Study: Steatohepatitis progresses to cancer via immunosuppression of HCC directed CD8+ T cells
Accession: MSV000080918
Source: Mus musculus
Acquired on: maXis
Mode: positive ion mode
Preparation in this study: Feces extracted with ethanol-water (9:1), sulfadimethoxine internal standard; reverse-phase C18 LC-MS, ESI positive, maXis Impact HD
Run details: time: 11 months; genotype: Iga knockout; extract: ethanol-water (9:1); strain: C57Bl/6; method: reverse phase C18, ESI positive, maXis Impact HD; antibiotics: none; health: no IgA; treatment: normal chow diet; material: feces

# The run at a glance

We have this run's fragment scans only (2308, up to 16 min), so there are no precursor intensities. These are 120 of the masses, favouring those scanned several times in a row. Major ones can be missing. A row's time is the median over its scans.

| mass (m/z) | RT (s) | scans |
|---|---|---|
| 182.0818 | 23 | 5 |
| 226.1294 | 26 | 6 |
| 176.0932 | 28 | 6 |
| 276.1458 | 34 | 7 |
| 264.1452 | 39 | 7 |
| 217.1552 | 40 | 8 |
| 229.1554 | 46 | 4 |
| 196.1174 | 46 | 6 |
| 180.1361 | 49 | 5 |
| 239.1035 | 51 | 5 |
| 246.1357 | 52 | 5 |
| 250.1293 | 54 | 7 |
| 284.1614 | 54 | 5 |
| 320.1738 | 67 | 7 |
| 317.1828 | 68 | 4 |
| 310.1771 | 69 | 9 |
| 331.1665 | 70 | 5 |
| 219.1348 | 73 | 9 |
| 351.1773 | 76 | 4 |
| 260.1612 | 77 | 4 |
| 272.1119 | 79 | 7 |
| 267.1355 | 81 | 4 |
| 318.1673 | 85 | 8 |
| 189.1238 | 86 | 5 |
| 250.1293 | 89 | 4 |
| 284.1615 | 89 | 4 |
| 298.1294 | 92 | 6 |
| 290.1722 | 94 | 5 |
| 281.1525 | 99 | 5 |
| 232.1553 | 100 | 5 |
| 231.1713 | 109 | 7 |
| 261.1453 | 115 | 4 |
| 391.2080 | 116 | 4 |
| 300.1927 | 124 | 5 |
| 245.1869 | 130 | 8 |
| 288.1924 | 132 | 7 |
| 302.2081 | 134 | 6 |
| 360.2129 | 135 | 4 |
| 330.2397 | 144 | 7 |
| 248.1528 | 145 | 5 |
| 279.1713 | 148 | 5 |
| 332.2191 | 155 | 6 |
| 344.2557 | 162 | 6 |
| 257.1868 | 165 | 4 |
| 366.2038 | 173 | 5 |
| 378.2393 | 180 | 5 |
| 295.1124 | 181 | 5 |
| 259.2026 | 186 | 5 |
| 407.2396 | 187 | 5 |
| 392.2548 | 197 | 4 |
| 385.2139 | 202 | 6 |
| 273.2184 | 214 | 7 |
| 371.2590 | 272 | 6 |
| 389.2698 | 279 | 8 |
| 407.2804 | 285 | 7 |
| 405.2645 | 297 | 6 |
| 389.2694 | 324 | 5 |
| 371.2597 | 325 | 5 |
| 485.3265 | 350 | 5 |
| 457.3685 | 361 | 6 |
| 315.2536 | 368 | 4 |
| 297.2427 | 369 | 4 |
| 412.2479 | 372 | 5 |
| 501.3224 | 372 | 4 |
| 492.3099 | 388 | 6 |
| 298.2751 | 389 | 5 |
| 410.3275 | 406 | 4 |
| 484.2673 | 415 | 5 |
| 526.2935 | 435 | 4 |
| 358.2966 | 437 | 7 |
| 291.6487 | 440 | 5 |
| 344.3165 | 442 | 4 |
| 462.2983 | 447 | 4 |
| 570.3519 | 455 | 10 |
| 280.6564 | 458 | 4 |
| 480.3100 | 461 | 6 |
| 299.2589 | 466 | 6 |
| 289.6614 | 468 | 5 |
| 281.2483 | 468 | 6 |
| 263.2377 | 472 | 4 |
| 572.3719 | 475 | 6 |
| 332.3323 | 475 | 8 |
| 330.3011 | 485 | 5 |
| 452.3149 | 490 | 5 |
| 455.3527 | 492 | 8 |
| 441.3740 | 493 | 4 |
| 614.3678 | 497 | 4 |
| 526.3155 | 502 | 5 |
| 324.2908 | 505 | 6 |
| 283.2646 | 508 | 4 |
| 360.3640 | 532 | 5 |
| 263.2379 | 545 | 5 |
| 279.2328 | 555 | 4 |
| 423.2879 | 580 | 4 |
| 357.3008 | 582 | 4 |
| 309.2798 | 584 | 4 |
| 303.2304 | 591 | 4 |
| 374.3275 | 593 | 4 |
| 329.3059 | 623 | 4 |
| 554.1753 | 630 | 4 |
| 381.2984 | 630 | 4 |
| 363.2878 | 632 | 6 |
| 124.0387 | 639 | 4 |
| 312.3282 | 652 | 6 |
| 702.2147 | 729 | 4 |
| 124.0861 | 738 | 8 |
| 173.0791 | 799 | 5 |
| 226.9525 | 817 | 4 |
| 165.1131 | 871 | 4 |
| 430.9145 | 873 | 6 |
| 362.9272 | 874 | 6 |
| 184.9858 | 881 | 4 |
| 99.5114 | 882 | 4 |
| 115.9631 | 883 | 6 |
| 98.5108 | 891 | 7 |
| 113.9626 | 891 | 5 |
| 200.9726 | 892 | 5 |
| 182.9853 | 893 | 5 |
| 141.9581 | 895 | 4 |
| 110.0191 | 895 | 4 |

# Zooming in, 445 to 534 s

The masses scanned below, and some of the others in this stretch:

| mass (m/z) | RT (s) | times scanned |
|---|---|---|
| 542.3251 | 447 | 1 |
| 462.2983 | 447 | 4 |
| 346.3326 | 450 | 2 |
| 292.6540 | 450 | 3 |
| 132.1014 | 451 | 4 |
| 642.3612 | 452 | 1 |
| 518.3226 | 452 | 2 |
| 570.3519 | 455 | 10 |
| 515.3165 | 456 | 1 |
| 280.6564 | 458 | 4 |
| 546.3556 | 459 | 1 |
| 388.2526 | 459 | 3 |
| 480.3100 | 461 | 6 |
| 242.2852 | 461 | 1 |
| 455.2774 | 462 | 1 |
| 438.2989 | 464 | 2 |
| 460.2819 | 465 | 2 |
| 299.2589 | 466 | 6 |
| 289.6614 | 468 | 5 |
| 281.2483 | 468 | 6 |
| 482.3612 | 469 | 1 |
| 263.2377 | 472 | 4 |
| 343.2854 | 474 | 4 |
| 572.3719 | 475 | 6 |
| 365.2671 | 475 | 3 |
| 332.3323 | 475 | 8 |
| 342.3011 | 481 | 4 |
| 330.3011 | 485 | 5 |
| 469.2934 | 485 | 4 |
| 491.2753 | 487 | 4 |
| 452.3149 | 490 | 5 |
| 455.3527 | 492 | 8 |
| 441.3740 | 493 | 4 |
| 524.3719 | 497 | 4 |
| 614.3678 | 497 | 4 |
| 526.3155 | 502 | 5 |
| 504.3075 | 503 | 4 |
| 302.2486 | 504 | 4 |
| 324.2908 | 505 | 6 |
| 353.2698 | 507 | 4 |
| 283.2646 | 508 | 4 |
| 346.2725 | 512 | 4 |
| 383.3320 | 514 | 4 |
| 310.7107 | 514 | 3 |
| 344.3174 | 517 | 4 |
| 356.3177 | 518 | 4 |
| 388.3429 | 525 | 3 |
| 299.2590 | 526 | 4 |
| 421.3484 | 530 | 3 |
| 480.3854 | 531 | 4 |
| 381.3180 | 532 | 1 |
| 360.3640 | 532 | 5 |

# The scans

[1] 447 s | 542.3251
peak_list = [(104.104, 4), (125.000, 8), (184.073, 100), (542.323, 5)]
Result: Likely the lipid LPC 20:5 (C28H48NO7P, [M+H]+).
Peaks:
- 125.000: C2H6O4P+
- 184.073: C5H15NO4P+
- 542.323: C28H49NO7P+ (precursor)

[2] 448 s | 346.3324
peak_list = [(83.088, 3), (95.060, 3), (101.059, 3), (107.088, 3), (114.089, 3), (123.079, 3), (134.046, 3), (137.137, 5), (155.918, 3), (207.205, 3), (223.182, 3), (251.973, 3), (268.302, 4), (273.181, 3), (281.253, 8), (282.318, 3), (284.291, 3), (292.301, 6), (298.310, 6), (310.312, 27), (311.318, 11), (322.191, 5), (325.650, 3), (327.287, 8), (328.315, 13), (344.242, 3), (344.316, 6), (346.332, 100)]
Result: Best ion formula, uncertain: C20H44NO3+.

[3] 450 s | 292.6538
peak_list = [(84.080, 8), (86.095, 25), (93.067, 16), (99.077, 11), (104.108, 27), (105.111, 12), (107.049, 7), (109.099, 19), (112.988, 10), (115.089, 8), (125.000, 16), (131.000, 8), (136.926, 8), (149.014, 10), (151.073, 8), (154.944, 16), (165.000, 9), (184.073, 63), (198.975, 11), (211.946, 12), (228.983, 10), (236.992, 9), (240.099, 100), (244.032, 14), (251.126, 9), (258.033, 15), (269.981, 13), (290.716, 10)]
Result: Small ions: 86.095 C5H12N+.

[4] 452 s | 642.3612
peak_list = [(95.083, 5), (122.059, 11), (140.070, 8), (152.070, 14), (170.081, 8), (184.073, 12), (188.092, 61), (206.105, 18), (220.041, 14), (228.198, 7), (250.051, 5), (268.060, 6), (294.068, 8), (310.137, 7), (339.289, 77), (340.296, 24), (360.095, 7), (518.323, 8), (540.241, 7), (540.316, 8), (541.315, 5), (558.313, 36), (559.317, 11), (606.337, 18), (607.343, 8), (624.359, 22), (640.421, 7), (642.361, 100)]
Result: Precursor loses 2 H2O to 606.337. Small ions: 170.081 C8H12NO3+.

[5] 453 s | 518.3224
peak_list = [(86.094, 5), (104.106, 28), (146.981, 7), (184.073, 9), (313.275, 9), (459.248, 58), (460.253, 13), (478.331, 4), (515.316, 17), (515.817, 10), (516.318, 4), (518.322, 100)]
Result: A weak lead: LPC 16:0, C24H50NO7P, [M+Na]+.
Peaks:
- 146.981: C2H5NaO4P+
- 459.248: C21H41NaO7P+ (C3H9N lost)
- 478.331: C24H49NO6P+ (HNaO lost)

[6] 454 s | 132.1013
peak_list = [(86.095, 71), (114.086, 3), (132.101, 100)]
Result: The ion is C6H14NO2+. A better scan would help confirm this.

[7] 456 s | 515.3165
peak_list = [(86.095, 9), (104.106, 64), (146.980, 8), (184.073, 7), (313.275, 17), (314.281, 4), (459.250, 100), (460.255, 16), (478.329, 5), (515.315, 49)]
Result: Precursor loses C4H8 to 459.250. Small ions: 86.095 C5H12N+.

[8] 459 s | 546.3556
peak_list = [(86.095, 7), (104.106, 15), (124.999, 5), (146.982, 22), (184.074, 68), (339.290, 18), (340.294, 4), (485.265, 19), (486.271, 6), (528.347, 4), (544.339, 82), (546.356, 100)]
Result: The ion is C28H53NO7P+.

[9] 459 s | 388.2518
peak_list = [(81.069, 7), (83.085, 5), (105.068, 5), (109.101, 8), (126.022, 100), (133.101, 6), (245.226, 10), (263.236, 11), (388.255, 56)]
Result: Tentative: FA 18:2 amide of taurine (C20H37NO4S, [M+H]+). (N-acyl amide).
Peaks:
- 81.069: C6H9+
- 83.085: C6H11+
- 109.101: C8H13+
- 126.022: C2H8NO3S+
- 133.101: C10H13+
- 245.226: C18H29+
- 263.236: C18H31O+
- 388.255: C20H38NO4S+ (precursor)

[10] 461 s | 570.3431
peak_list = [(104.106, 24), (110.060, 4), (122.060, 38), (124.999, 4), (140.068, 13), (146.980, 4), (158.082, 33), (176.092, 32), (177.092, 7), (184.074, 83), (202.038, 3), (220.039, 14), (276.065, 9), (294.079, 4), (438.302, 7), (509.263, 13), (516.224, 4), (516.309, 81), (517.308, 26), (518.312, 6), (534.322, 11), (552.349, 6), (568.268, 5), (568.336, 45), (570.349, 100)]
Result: Precursor loses 2 H2O to 534.322, 3 H2O to 516.309. Small ions: 104.106 C5H14NO+. Often a marker: 104.106 (choline); isomers are possible.

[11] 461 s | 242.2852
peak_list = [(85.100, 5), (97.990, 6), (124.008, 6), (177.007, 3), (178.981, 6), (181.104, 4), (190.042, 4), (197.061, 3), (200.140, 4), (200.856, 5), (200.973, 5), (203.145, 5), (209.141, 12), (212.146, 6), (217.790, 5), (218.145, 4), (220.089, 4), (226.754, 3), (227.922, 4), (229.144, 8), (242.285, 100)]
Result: Best ion formula, uncertain: C16H36N+.

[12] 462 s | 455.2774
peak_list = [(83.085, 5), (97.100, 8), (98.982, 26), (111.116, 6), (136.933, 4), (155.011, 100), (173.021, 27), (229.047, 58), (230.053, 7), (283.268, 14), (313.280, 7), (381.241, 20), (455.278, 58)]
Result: A weak lead: LPG O-15:1, C21H43O8P, [M+H]+.
Peaks:
- 83.085: C6H11+
- 97.100: C7H13+
- 111.116: C8H15+
- 155.011: C3H8O5P+
- 173.021: C3H10O6P+
- 229.047: C6H14O7P+
- 381.241: C18H38O6P+ (C3H6O2 lost)
- 455.278: C21H44O8P+ (precursor)

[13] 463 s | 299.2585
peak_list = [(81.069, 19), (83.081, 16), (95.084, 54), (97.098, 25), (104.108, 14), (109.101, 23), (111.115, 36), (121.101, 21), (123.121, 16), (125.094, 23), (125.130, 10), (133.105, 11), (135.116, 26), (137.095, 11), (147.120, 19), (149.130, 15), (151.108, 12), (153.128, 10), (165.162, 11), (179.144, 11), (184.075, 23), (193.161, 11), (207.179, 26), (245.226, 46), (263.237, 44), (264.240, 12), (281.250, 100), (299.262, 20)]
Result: The ion is C18H35O3+.

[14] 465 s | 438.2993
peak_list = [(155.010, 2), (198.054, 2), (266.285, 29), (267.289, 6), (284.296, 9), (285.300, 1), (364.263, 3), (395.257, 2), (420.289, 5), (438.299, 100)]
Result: C21H44NO6P, [M+H]+: LPE O-16:1 or an isomer (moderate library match). (ether lysophosphatidylethanolamine).
Peaks:
- 155.010: C3H8O5P+
- 266.285: C18H36N+
- 284.296: C18H38NO+
- 364.263: C18H39NO4P+ (C3H6O2 lost)
- 420.289: C21H43NO5P+ (H2O lost)
- 438.299: C21H45NO6P+ (precursor)

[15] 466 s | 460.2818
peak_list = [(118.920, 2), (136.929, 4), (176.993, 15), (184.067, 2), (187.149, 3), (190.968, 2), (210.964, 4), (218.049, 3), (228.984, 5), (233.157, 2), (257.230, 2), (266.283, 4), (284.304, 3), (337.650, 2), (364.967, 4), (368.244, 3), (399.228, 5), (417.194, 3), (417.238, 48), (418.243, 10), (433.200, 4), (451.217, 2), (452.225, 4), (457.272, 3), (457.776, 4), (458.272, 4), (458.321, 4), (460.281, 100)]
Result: Comes out with scan 14, and the two masses fit one molecule, C21H44NO6P, as [M+H]+ there and [M+Na]+ here. A weak lead: LPE O-16:1, C21H44NO6P, [M+Na]+. A better scan would help confirm this.
Peaks:
- 176.993: C3H7NaO5P+
- 266.283: C18H36N+
- 399.228: C19H37NaO5P+ (C2H7NO lost)
- 417.238: C19H39NaO6P+ (C2H5N lost)
- 460.281: C21H44NNaO6P+ (precursor)

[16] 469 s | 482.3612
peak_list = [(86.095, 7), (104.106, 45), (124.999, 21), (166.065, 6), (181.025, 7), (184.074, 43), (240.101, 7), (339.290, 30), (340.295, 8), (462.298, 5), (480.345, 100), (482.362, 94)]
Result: Likely the lipid LPC O-16:0 (C24H52NO6P, [M+H]+).
Peaks:
- 104.106: C5H14NO+
- 124.999: C2H6O4P+
- 181.025: C5H10O5P+
- 184.074: C5H15NO4P+
- 339.290: C21H39O3+
- 482.362: C24H53NO6P+ (precursor)

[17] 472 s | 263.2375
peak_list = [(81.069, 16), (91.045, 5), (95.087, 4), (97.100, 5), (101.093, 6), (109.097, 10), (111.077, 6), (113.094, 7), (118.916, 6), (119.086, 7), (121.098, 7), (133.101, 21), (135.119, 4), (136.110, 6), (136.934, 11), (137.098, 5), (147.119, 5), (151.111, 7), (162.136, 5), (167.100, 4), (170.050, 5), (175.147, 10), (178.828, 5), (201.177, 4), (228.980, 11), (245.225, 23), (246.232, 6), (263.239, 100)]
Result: Precursor loses H2O to 245.225. Small ions: 133.101 C10H13+, 119.086 C9H11+.

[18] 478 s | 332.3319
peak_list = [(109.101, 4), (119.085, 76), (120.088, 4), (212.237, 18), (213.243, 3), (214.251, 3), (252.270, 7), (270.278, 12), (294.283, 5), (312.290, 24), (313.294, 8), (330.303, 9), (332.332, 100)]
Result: The ion is C23H42N+.
Peaks:
- 109.101: C8H13+
- 119.085: C9H11+
- 212.237: C14H30N+
- 252.270: C17H34N+ (C6H8 lost)
- 332.332: C23H42N+ (precursor)

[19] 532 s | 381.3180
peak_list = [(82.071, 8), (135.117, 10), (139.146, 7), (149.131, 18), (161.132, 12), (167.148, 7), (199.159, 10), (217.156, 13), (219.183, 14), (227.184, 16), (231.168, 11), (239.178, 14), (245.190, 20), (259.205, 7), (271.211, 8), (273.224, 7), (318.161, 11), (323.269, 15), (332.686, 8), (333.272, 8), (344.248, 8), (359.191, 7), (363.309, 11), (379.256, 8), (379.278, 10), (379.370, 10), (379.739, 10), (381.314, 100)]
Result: Best ion formula, uncertain: C27H41O+. A better scan would help confirm this.

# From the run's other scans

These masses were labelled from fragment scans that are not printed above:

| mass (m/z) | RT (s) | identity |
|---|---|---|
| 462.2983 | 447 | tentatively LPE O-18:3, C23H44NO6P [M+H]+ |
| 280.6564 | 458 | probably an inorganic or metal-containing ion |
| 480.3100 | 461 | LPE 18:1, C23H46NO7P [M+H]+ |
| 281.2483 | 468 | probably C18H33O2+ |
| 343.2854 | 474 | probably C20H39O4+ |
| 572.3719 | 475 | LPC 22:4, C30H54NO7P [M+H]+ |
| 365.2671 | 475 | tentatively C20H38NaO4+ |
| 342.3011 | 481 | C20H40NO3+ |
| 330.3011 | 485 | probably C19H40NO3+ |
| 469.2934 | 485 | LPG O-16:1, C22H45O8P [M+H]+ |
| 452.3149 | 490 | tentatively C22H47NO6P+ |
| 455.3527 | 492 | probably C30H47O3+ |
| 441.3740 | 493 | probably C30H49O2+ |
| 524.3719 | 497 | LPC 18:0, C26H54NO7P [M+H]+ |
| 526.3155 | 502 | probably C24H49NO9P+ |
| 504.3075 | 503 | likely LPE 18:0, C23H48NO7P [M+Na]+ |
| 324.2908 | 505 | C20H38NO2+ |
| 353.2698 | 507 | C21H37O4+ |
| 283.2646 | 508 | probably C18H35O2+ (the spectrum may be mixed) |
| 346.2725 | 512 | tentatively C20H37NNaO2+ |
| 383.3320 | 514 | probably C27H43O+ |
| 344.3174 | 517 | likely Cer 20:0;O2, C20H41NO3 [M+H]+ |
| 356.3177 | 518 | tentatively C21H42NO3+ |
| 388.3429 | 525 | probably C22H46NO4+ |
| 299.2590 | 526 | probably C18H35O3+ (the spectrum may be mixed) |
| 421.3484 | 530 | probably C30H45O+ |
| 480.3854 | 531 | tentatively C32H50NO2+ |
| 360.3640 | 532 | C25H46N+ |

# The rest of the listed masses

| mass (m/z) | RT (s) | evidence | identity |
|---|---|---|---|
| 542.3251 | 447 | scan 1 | likely LPC 20:5, C28H48NO7P [M+H]+ |
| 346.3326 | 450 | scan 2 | tentatively C20H44NO3+ |
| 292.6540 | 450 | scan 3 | unassigned |
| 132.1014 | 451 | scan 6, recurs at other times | probably C6H14NO2+ (perhaps background, or a peak's tail) |
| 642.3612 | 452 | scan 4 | unassigned |
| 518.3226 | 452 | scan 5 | tentatively LPC 16:0, C24H50NO7P [M+Na]+ |
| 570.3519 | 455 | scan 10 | unassigned |
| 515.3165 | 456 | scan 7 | unassigned |
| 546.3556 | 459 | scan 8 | probably C28H53NO7P+ |
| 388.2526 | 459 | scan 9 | tentatively FA 18:2 amide of taurine or an isomer, C20H37NO4S [M+H]+ |
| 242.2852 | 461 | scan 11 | tentatively C16H36N+ |
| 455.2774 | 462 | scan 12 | tentatively LPG O-15:1, C21H43O8P [M+H]+ |
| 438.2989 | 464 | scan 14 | tentatively LPE O-16:1 or an isomer, C21H44NO6P [M+H]+ |
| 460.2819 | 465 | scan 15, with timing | probably [M+Na]+ of the molecule that gives 438.2989 (tentatively LPE O-16:1 or an isomer) |
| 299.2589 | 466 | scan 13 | probably C18H35O3+ |
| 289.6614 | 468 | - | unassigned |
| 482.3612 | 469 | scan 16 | likely LPC O-16:0, C24H52NO6P [M+H]+ |
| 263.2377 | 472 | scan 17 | unassigned |
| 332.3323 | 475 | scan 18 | C23H42N+ |
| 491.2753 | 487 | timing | probably [M+Na]+ of the molecule that gives 469.2934 (LPG O-16:1) |
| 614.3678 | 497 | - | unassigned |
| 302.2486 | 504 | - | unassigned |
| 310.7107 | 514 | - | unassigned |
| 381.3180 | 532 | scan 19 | tentatively C27H41O+ |

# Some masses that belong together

- At 464 s, 2 masses probably come from one molecule, tentatively LPE O-16:1 or an isomer (C21H44NO6P): 438.2989 [M+H]+ and 460.2819 [M+Na]+.
- At 485 s, 2 masses probably come from one molecule, LPG O-16:1 (C22H45O8P): 469.2934 [M+H]+ and 491.2753 [M+Na]+.